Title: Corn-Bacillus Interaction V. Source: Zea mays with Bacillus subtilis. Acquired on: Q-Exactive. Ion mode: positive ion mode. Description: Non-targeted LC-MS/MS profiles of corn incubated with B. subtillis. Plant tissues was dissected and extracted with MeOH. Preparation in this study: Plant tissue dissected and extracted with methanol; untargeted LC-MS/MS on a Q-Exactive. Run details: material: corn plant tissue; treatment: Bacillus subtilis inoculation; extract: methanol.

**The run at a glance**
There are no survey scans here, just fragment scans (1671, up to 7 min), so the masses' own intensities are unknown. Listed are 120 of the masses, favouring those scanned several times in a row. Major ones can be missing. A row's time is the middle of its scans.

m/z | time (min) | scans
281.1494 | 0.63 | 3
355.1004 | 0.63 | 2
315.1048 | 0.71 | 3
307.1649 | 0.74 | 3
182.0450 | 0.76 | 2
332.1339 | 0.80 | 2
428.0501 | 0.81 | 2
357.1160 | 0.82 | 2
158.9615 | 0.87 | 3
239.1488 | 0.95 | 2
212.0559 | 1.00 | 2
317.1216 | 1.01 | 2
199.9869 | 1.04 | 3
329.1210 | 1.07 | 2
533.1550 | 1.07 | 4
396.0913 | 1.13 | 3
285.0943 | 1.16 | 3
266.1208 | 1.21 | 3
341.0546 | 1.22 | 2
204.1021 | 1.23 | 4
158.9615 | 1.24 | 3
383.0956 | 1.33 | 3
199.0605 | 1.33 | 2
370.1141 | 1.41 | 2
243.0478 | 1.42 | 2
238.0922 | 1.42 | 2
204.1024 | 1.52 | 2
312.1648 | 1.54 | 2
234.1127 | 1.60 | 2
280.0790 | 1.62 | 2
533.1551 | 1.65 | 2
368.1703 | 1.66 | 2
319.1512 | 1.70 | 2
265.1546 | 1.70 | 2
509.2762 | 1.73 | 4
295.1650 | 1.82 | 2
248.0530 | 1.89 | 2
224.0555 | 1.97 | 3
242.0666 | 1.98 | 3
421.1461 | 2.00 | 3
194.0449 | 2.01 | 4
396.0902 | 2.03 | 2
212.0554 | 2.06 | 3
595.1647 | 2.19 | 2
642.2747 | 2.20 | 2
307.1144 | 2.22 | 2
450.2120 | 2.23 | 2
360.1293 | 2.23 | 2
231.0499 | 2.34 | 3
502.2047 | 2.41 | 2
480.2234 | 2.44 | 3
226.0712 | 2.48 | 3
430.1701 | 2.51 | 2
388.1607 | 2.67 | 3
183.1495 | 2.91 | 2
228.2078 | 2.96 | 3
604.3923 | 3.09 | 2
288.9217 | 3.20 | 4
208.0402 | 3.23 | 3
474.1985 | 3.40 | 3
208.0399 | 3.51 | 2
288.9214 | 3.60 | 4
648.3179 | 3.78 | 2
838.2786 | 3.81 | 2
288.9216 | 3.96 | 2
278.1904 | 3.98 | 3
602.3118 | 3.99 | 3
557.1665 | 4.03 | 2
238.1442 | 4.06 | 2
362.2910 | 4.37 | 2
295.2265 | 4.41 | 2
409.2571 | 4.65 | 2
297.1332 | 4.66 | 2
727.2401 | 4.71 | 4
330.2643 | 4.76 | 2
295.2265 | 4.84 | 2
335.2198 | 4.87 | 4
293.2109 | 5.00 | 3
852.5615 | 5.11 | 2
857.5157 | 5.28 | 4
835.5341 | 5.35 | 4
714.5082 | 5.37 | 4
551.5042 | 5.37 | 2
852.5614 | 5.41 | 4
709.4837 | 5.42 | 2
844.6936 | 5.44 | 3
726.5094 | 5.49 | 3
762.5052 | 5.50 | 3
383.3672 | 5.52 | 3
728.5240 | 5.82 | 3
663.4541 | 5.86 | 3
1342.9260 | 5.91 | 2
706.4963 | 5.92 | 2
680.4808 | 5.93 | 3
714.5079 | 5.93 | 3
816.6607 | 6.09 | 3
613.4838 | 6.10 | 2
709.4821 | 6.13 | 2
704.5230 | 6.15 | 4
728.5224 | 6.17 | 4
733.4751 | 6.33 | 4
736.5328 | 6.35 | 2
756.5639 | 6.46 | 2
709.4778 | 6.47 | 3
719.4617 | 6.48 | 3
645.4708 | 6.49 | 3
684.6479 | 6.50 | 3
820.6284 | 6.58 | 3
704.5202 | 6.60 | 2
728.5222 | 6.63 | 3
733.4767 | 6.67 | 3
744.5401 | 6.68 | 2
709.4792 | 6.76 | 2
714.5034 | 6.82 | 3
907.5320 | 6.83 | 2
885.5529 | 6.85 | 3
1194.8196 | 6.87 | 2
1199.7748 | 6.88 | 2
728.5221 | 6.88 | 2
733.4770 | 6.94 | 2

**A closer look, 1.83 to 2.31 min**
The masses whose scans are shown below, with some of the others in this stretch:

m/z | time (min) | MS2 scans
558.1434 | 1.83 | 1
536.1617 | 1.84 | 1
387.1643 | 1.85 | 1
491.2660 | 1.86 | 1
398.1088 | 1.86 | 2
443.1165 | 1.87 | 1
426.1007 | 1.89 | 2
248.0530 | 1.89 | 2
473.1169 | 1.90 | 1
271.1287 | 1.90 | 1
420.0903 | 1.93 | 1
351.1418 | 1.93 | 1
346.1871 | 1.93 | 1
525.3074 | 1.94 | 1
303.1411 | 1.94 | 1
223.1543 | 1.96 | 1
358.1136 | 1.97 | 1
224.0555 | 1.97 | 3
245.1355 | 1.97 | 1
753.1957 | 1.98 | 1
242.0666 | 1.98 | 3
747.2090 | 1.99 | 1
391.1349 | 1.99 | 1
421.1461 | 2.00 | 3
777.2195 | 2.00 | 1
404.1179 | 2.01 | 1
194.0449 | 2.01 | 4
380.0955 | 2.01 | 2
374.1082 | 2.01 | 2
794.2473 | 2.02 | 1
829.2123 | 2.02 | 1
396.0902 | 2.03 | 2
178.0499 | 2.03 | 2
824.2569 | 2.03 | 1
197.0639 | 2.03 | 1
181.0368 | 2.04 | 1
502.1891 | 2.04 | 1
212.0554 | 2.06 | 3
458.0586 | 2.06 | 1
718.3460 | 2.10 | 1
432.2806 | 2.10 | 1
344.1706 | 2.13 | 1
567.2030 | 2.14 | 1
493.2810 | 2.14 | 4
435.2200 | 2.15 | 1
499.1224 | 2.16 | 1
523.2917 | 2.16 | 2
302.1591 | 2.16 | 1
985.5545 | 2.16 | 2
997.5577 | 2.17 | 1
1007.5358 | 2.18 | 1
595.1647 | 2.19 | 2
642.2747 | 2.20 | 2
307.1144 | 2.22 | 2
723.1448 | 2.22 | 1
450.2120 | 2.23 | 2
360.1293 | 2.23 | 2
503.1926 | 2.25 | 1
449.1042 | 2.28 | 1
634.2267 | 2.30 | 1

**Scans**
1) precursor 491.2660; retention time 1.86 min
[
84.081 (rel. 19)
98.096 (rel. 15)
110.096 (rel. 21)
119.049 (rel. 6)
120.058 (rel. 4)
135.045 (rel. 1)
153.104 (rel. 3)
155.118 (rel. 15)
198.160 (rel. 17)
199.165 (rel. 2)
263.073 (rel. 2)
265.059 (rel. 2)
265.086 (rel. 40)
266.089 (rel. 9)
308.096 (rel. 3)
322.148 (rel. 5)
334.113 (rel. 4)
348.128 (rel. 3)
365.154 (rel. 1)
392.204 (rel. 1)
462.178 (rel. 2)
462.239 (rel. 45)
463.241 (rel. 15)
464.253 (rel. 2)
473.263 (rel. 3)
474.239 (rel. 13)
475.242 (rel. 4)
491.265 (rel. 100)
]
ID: Likely formula C28H34N4O4 ([M+H]+, ion C28H35N4O4+). (p = 0.93).
Peak formulas, by exact mass: 84.081 = C5H10N+; 98.096 = C6H12N+; 110.096 = C7H12N+; 119.049 = C8H7O+; 155.118 = C8H15N2O+; 198.160 = C10H20N3O+; 265.086 = C17H13O3+; 462.239 = C27H32N3O4+; 474.239 = C28H32N3O4+; 491.265 = precursor

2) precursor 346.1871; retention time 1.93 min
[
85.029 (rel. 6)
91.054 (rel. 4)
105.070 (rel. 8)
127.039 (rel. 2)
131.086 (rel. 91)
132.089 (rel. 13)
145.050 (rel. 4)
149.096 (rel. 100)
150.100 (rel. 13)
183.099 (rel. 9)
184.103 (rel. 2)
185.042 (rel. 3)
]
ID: Likely formula C16H24O7 ([M+NH4]+, ion C16H28NO7+). (p = 0.98).
Peak formulas, by exact mass: 85.029 = C4H5O2+; 105.070 = C8H9+; 131.086 = C10H11+; 149.096 = C10H13O+

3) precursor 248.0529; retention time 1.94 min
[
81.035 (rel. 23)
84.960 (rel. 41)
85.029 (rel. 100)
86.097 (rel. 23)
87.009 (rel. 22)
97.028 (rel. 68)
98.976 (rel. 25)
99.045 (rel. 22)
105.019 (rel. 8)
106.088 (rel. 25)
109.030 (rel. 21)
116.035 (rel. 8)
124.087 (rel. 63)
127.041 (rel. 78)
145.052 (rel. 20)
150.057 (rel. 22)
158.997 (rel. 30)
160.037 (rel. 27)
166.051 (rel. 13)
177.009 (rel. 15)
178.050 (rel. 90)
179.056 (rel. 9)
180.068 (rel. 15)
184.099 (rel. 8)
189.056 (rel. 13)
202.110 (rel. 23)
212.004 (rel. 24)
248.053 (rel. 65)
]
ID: Composition C10H11NNaO5+; not identified further. Another ion of the same compound would help confirm this.

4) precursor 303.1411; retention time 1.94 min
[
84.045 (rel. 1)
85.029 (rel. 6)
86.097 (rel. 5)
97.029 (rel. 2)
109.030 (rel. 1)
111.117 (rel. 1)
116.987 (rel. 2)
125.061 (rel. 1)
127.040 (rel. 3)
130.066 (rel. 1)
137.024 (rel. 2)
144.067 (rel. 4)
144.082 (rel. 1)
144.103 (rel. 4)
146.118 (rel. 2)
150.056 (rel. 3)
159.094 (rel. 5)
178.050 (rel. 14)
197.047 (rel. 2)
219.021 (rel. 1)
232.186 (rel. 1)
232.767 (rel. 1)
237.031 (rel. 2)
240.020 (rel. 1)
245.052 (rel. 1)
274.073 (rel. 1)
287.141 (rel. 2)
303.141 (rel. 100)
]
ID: By mass alone: 111.117 C8H15+, 97.029 C5H5O2+, 86.097 C5H12N+, 85.029 C4H5O2+, 84.045 C4H6NO+. Often a marker: 86.097 (leucine or isoleucine immonium); isomers are possible.

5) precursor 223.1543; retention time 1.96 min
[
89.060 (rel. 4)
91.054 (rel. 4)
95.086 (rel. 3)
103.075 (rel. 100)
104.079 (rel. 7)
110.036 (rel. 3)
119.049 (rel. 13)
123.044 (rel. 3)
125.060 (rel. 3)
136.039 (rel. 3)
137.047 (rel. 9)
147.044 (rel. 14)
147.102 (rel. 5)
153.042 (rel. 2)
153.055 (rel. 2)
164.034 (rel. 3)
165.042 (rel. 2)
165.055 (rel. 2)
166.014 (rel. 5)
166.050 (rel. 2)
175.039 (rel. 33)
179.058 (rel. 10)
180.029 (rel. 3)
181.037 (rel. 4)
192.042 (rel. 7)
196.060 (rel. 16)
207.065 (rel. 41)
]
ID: Likely Tetraglyme, COCCOCCOCCOCCOC (C10H22O5, [M+H]+). Some main peaks are unassigned, so the spectrum may be mixed.

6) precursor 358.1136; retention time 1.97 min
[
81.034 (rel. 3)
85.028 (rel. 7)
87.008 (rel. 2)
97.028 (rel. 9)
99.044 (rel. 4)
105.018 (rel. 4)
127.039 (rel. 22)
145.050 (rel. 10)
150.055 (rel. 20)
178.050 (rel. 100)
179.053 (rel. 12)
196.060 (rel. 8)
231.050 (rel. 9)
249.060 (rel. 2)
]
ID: Likely HMBOA + O-Hex, COc1ccc2c(c1)OC(OC1OC(CO)C(O)C(O)C1O)C(=O)N2 or a close isomer (C15H19NO9, [M+H]+). (p = 0.72).
Peak formulas, by exact mass: 85.028 = C4H5O2+; 97.028 = C5H5O2+; 99.044 = C5H7O2+; 105.018 = C3H5O4+; 127.039 = C6H7O3+; 145.050 = C6H9O4+; 150.055 = C8H8NO2+; 178.050 = C9H8NO3+; 196.060 = C9H10NO4+; 231.050 = C9H11O7+

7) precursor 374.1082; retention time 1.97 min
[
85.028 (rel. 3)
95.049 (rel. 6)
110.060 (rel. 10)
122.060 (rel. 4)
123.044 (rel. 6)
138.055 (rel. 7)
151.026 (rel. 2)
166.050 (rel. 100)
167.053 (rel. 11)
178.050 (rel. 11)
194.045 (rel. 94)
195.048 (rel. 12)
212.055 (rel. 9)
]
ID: C15H19NO10, [M+H]+: DIMBOA + O-Hex or an isomer (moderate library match). COc1ccc2c(c1)OC(OC1OC(CO)C(O)C(O)C1O)C(=O)N2O. Belongs to Organic oxygen compounds / Organooxygen compounds.
Peak formulas, by exact mass: 85.028 = C4H5O2+; 95.049 = C6H7O+; 110.060 = C6H8NO+; 122.060 = C7H8NO+; 138.055 = C7H8NO2+; 166.050 = C8H8NO3+; 178.050 = C9H8NO3+; 194.045 = C9H8NO4+; 212.055 = C9H10NO5+

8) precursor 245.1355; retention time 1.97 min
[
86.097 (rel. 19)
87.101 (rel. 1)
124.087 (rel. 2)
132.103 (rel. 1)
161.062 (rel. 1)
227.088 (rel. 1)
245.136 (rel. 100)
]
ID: Comes out with scan 5, and together they fit one molecule, C10H22O5, as [M+H]+ there and [M+Na]+ here. Without that clue: Formula candidates: C8H17N6O3+, score 0.19. By mass alone: 124.087 C6H10N3+, 86.097 C5H12N+. Often a marker: 86.097 (leucine or isoleucine immonium); isomers are possible.

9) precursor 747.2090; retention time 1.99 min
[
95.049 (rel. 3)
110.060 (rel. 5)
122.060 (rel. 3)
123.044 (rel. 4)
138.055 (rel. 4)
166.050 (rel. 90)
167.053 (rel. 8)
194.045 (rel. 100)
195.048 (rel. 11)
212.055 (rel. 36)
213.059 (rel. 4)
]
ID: Comes out with scan 7, and together they fit one molecule, C15H19NO10, as [M+H]+ there and [2M+H]+ here. The ion is then C30H39N2O20+.
Peak formulas, by exact mass: 110.060 = C6H8NO+; 166.050 = C8H8NO3+; 194.045 = C9H8NO4+; 212.055 = C9H10NO5+

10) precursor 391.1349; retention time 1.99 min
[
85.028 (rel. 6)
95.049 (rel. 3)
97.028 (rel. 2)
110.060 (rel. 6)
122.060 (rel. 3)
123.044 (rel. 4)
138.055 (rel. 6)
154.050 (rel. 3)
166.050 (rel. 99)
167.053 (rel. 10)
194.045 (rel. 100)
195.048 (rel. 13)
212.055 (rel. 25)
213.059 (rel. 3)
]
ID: Elutes with scan 7, and together they fit one molecule, C15H19NO10, as [M+H]+ there and [M+NH4]+ here. [M+NH4]+ of C15H19NO10: DIMBOA + O-Hex, COc1ccc2c(c1)OC(OC1OC(CO)C(O)C(O)C1O)C(=O)N2O, or an isomer much like it. (p = 0.90). Class: Organooxygen compounds.
Peak formulas, by exact mass: 85.028 = C4H5O2+; 110.060 = C6H8NO+; 123.044 = C7H7O2+; 138.055 = C7H8NO2+; 166.050 = C8H8NO3+; 194.045 = C9H8NO4+; 212.055 = C9H10NO5+

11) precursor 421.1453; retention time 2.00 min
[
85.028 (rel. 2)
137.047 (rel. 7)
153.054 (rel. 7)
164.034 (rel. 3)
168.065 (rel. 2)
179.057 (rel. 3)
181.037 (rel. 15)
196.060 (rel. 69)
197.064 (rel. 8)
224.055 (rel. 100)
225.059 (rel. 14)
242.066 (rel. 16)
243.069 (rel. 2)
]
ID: Likely COc1ccc2c(c1OC)OC(OC1OC(CO)C(O)C(O)C1O)C(=O)N2O or a close isomer (C16H21NO11, [M+NH4]+). (p = 0.72).
Peak formulas, by exact mass: 153.054 = C8H9O3+; 181.037 = C8H7NO4+•; 196.060 = C9H10NO4+; 224.055 = C10H10NO5+; 242.066 = C10H12NO6+

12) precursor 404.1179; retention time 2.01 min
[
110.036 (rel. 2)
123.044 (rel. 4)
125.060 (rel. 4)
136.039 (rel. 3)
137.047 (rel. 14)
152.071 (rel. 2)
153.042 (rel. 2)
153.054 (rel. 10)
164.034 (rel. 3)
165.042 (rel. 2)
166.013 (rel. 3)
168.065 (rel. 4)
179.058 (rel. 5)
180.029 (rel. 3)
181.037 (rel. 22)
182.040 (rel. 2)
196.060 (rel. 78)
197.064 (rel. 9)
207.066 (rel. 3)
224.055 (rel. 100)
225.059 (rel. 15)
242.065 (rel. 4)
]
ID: [M+H]+ of C16H21NO11; a weak lead is COc1ccc2c(c1OC)OC(OC1OC(CO)C(O)C(O)C1O)C(=O)N2O or something close to it. (p = 0.58).
Peak formulas, by exact mass: 137.047 = C7H7NO2+•; 153.054 = C8H9O3+; 181.037 = C8H7NO4+•; 196.060 = C9H10NO4+; 224.055 = C10H10NO5+; 242.065 = C10H12NO6+

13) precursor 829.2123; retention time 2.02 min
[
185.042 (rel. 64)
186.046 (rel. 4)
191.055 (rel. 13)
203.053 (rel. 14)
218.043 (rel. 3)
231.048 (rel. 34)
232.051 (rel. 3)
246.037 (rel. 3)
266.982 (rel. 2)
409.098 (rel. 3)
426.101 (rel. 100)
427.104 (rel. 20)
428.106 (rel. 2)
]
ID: Elutes with scan 11, and together they fit one molecule, C16H21NO11, as [M+NH4]+ there and [2M+Na]+ here. So this ion is probably C32H42N2NaO22+.
Peak formulas, by exact mass: 185.042 = C6H10NaO5+; 191.055 = C7H11O6+; 203.053 = C6H12NaO6+; 231.048 = C7H12NaO7+; 426.101 = C16H21NNaO11+

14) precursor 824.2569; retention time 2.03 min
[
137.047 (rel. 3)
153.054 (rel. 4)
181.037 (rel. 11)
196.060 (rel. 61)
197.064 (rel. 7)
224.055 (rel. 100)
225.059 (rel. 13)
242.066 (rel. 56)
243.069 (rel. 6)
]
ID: Elutes with scan 11, and together they fit one molecule, C16H21NO11, as [M+NH4]+ there and [2M+NH4]+ here. That would make the ion C32H46N3O22+.
Peak formulas, by exact mass: 153.054 = C8H9O3+; 181.037 = C8H7NO4+•; 196.060 = C9H10NO4+; 224.055 = C10H10NO5+; 242.066 = C10H12NO6+

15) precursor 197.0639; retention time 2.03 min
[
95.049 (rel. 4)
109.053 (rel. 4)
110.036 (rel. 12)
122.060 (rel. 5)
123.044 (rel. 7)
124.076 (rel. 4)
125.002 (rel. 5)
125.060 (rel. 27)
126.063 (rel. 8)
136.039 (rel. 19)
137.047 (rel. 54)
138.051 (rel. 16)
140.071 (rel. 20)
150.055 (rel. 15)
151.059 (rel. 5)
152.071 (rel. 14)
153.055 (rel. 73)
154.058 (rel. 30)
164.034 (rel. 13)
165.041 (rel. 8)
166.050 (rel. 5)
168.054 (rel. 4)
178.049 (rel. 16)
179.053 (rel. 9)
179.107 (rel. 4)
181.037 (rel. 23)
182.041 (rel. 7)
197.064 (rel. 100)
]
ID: Likely formula C9H9NO4 ([M+H]+, ion C9H10NO4+). What was isolated is the M+1 isotope of that ion. (p = 0.91)

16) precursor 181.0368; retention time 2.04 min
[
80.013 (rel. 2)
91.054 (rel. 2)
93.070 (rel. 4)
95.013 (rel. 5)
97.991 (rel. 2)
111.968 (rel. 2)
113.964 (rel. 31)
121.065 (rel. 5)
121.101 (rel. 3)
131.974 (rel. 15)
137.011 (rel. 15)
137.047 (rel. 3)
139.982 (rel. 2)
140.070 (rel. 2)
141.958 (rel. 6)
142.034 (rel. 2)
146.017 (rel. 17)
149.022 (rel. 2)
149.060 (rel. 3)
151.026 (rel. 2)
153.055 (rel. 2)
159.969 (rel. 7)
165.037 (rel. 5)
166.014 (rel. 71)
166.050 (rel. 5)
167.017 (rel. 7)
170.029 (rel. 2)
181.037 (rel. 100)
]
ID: No annotation.

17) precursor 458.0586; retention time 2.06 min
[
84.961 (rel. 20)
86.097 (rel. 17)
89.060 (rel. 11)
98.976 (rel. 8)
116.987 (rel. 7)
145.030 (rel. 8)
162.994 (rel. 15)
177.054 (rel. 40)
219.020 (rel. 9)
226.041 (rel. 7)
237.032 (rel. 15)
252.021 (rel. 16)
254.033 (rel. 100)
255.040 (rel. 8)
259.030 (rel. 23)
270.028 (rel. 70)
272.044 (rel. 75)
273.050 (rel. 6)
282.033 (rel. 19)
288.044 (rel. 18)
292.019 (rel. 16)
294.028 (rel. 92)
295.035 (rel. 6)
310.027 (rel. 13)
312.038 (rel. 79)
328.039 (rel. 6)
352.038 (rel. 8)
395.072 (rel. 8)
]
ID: By mass alone: 89.060 C4H9O2+.

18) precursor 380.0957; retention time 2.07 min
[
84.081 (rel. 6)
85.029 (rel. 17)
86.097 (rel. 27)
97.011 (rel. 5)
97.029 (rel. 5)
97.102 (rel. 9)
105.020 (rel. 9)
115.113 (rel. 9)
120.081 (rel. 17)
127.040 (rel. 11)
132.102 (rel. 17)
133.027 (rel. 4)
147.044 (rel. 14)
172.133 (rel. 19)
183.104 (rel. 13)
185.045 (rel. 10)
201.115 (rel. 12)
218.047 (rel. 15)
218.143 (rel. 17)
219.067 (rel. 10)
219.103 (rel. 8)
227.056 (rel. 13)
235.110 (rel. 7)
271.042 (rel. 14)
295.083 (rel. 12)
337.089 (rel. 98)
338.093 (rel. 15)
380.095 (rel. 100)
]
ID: Appears at about the same time as scan 6, and together they fit one molecule, C15H19NO9, as [M+H]+ there and [M+Na]+ here. The ion is then C15H19NNaO9+.
Chance of each structure for C15H19NO9 [M+Na]+: cyclo-dopa 5-O-glucoside, O=C(O)C1Cc2cc(OC3OC(CO)C(O)C(O)C3O)c(O)cc2N1 (32%); COc1ccc(C=C[N+](=O)[O-])cc1OC1OC(CO)C(O)C(O)C1O (8%); COc1cc(C=C[N+](=O)[O-])ccc1OC1OC(CO)C(O)C(O)C1O (4%); not listed (56%)
Peak formulas, by exact mass: 84.081 = C5H10N+; 85.029 = C4H5O2+; 86.097 = C5H12N+; 97.029 = C5H5O2+; 97.102 = C7H13+; 120.081 = C8H10N+; 127.040 = C7H6NNa+•; 132.102 = C6H14NO2+; 147.044 = C9H7O2+; 183.104 = C13H13N+•; 185.045 = C8H9O5+; 201.115 = C13H15NO+•; 219.103 = C13H15O3+; 227.056 = C10H11O6+; 271.042 = C9H12NaO8+; 337.089 = C14H18NaO8+; 380.095 = precursor

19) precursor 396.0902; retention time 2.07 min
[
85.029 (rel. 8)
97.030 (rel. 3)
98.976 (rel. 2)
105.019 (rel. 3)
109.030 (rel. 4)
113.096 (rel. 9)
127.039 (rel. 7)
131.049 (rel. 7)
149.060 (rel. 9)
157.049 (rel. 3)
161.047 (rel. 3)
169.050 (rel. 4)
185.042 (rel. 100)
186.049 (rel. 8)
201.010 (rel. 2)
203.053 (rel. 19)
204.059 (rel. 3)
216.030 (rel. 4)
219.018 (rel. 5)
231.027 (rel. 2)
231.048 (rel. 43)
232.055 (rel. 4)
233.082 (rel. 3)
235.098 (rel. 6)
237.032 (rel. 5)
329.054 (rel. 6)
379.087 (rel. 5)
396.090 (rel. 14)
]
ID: Comes out with scan 10, and together they fit one molecule, C15H19NO10, as [M+NH4]+ there and [M+Na]+ here. [M+Na]+ of C15H19NO10; a weak lead is DIMBOA + O-Hex, COc1ccc2c(c1)OC(OC1OC(CO)C(O)C(O)C1O)C(=O)N2O or something close to it. This scan alone may not settle the call. (p = 0.62).
Peak formulas, by exact mass: 85.029 = C4H5O2+; 113.096 = C7H13O+; 127.039 = C6H7O3+; 131.049 = C9H7O+; 149.060 = C9H9O2+; 185.042 = C6H10NaO5+; 203.053 = C6H12NaO6+; 231.048 = C7H12NaO7+; 396.090 = precursor

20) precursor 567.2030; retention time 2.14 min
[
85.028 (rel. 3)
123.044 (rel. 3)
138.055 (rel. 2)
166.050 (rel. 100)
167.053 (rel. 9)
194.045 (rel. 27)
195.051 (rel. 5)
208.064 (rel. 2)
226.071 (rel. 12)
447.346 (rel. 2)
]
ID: Likely formula C22H31NO15 ([M+NH4]+, ion C22H35N2O15+). (p = 0.99). Class: Benzoxazines.
Chance of each structure for C22H31NO15 [M+NH4]+: COc1ccc2c(c1)OC(OC1OC(CO)C(O)C(OC3OC(CO)C(O)C(O)C3O)C1O)C(=O)N2OC (in silico) (7%); COc1ccc2c(c1)OC(OC1OC(COC3OC(CO)C(O)C(O)C3O)C(O)C(O)C1O)C(=O)N2OC (in silico) (5%); COc1ccc2c(c1)OC(OC1OC(CO)C(OC3OC(CO)C(O)C(O)C3O)C(O)C1O)C(=O)N2OC (in silico) (4%); not listed (84%)
Peak formulas, by exact mass: 166.050 = C8H8NO3+; 194.045 = C9H8NO4+; 226.071 = C10H12NO5+

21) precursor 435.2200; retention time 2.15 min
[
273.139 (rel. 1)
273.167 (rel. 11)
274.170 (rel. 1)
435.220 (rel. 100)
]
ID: Likely formula C18H36O10 ([M+Na]+, ion C18H36NaO10+). (p = 0.97).
Peak formulas, by exact mass: 273.167 = C12H26NaO5+; 435.220 = precursor

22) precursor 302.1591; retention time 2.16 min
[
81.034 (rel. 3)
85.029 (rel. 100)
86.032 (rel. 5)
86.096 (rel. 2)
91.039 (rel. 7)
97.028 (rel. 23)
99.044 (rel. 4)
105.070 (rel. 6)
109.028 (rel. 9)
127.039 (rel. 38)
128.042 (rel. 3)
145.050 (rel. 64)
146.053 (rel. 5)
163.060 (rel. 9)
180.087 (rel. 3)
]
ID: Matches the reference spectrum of Phenylethyl 2-Glucoside. Formula C14H20O6, ion [M+NH4]+, structure OCC1OC(OCCc2ccccc2)C(O)C(O)C1O. Stereochemistry is not determined. (Organic oxygen compounds / Organooxygen compounds).
Peak formulas, by exact mass: 81.034 = C5H5O+; 85.029 = C4H5O2+; 91.039 = C3H7O3+; 97.028 = C5H5O2+; 99.044 = C5H7O2+; 105.070 = C8H9+; 109.028 = C6H5O2+; 127.039 = C6H7O3+; 145.050 = C6H9O4+; 163.060 = C6H11O5+; 180.087 = C6H14NO5+

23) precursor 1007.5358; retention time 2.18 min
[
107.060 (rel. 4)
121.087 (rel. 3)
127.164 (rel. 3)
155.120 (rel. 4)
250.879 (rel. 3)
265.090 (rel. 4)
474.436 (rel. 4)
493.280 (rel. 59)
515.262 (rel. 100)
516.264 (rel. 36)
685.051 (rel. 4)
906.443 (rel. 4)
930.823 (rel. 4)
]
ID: Likely formula C28H36N4O4 ([2M+Na]+, ion C56H72N8NaO8+). Another ion of the same compound would help confirm this. (p = 0.76)

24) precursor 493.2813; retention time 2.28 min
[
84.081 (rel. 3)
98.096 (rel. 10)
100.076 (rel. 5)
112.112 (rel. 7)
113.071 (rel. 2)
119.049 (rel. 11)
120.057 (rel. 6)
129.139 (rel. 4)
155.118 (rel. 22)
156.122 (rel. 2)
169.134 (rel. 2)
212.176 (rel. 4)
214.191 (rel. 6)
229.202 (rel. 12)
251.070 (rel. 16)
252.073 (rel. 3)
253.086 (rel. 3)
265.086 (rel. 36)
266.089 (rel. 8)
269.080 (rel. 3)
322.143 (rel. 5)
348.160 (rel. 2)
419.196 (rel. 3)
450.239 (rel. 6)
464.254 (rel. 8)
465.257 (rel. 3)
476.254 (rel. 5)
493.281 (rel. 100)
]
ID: [M+H]+ of C28H36N4O4; a weak lead is O=C1C2c3cc(ccc3OC2c2ccc(O)cc2)C2CC(O)=NCCCN1CCCCNCCCN2 or something close to it. (p = 0.52). Class: 2-arylbenzofuran flavonoids.
Chance of each structure for C28H36N4O4 [M+H]+: O=C1C2c3cc(ccc3OC2c2ccc(O)cc2)C2CC(O)=NCCCN1CCCCNCCCN2 (35%); O=C1CC2NCCCNCCCCN(CCCN1)C(=O)C=Cc1ccc(O)c(c1)Oc1ccc2cc1 (12%); O=C1CC2NCCCNCCCCN(CCCN1)C(=O)C1c3c(cccc32)OC1c1ccc(O)cc1 (11%); O=C1CC2NCCCCNCCCN(CCCN1)C(=O)C1c3cc2ccc3OC1c1ccc(O)cc1 (6%); not listed (36%)
Peak formulas, by exact mass: 84.081 = C5H10N+; 98.096 = C6H12N+; 100.076 = C5H10NO+; 112.112 = C7H14N+; 113.071 = C5H9N2O+; 119.049 = C8H7O+; 120.057 = C8H8O+•; 129.139 = C7H17N2+; 155.118 = C8H15N2O+; 169.134 = C9H17N2O+; 212.176 = C11H22N3O+; 214.191 = C11H24N3O+; 229.202 = C11H25N4O+; 251.070 = C16H11O3+; 253.086 = C16H13O3+; 265.086 = C17H13O3+; 269.080 = C16H13O4+; 322.143 = C20H20NO3+; 348.160 = C22H22NO3+; 419.196 = C25H27N2O4+; 450.239 = C26H32N3O4+; 464.254 = C27H34N3O4+; 476.254 = C28H34N3O4+; 493.281 = precursor

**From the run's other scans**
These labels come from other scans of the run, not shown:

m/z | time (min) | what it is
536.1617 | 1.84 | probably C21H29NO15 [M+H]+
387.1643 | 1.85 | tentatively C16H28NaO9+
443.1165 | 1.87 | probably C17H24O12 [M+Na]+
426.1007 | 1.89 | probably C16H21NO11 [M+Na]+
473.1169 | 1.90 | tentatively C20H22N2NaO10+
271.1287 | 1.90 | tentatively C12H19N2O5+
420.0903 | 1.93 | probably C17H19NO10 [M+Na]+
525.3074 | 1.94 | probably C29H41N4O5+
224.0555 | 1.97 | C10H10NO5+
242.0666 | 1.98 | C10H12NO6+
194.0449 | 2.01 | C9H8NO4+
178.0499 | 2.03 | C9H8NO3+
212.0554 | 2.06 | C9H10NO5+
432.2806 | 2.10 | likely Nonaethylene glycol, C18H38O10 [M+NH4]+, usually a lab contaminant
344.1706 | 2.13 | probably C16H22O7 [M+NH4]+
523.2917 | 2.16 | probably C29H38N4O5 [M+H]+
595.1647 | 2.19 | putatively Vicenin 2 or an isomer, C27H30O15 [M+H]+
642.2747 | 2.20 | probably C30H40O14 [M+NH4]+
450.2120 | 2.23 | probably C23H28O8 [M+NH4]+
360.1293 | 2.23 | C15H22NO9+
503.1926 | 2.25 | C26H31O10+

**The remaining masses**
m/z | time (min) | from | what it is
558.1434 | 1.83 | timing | probably [M+Na]+ of the molecule that gives 536.1617 (C21H29NO15)
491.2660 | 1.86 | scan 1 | probably C28H34N4O4 [M+H]+
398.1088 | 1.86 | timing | probably [M+H]+ of the molecule that gives 420.0903 (C17H19NO10)
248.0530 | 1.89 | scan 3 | probably C10H11NNaO5+
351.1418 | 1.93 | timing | probably [M+Na]+ of the molecule that gives 346.1871 (C16H24O7)
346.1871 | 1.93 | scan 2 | probably C16H24O7 [M+NH4]+
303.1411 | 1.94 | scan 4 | unlabelled
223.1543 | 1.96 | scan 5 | likely Tetraglyme, C10H22O5 [M+H]+ (the spectrum may be mixed), usually a lab contaminant
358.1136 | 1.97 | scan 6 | likely HMBOA + O-Hex or an isomer, C15H19NO9 [M+H]+
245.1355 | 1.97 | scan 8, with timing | probably [M+Na]+ of the molecule that gives 223.1543 (likely Tetraglyme), usually a lab contaminant
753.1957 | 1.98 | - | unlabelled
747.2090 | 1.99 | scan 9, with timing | probably [2M+H]+ of the molecule that gives 391.1349 (DIMBOA + O-Hex or an isomer)
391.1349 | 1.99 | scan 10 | DIMBOA + O-Hex or an isomer, C15H19NO10 [M+NH4]+
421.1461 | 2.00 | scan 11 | likely COc1ccc2c(c1OC)OC(OC1OC(CO)C(O)C(O)C1O)C(=O)N2O or an isomer, C16H21NO11 [M+NH4]+
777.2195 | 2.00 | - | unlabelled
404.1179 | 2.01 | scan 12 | tentatively COc1ccc2c(c1OC)OC(OC1OC(CO)C(O)C(O)C1O)C(=O)N2O or an isomer, C16H21NO11 [M+H]+
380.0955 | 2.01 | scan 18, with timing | probably [M+Na]+ of the molecule that gives 358.1136 (likely HMBOA + O-Hex or an isomer)
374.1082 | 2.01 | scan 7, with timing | probably [M+H]+ of the molecule that gives 391.1349 (DIMBOA + O-Hex or an isomer)
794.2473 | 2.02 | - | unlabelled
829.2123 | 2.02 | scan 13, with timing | probably [2M+Na]+ of the molecule that gives 421.1461 (C16H21NO11)
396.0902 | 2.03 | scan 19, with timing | probably [M+Na]+ of the molecule that gives 391.1349 (DIMBOA + O-Hex or an isomer)
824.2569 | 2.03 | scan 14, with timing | probably [2M+NH4]+ of the molecule that gives 421.1461 (C16H21NO11)
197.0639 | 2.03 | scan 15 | perhaps an isotope peak of C9H10NO4+
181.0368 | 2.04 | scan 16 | unlabelled
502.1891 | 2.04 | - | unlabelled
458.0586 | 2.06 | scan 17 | unlabelled
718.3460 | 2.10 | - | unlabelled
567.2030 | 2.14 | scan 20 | probably C22H31NO15 [M+NH4]+
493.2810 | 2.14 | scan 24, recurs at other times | tentatively O=C1C2c3cc(ccc3OC2c2ccc(O)cc2)C2CC(O)=NCCCN1CCCCNCCCN2 or an isomer, C28H36N4O4 [M+H]+ (perhaps background, or a peak's tail)
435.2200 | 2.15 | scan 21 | probably C18H36O10 [M+Na]+
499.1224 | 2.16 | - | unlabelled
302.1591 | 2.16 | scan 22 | putatively Phenylethyl 2-Glucoside or an isomer, C14H20O6 [M+NH4]+
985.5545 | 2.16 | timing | probably [2M+H]+ of the molecule that gives 1007.5358 (C28H36N4O4)
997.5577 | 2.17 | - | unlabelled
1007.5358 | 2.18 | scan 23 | probably C28H36N4O4 [2M+Na]+
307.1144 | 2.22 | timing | probably [M+Na]+ of the molecule that gives 302.1591 (putatively Phenylethyl 2-Glucoside or an isomer)
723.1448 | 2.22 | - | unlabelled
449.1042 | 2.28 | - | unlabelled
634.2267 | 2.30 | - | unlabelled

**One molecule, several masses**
- At 1.84 min, 2 masses probably come from one molecule, C21H29NO15: 536.1617 [M+H]+ and 558.1434 [M+Na]+.
- At 1.93 min, 2 masses probably come from one molecule, C17H19NO10: 420.0903 [M+Na]+ and 398.1088 [M+H]+.
- At 1.93 min, 2 masses probably come from one molecule, C16H24O7: 346.1871 [M+NH4]+ and 351.1418 [M+Na]+.
- At 1.96 min, 2 masses probably come from one molecule, likely Tetraglyme (C10H22O5), usually a lab contaminant: 223.1543 [M+H]+ and 245.1355 [M+Na]+.
- At 1.97 min, 2 masses probably come from one molecule, likely HMBOA + O-Hex or an isomer (C15H19NO9): 358.1136 [M+H]+ and 380.0955 [M+Na]+.
- At 1.99 min, 4 masses probably come from one molecule, DIMBOA + O-Hex or an isomer (C15H19NO10): 391.1349 [M+NH4]+, 374.1082 [M+H]+, 396.0902 [M+Na]+ and 747.2090 [2M+H]+.
- At 2.00 min, 3 masses probably come from one molecule, likely COc1ccc2c(c1OC)OC(OC1OC(CO)C(O)C(O)C1O)C(=O)N2O or an isomer (C16H21NO11): 421.1461 [M+NH4]+, 829.2123 [2M+Na]+ and 824.2569 [2M+NH4]+.
- At 2.16 min, 2 masses probably come from one molecule, putatively Phenylethyl 2-Glucoside or an isomer (C14H20O6): 302.1591 [M+NH4]+ and 307.1144 [M+Na]+.
- At 2.18 min, 2 masses probably come from one molecule, C28H36N4O4: 1007.5358 [2M+Na]+ and 985.5545 [2M+H]+.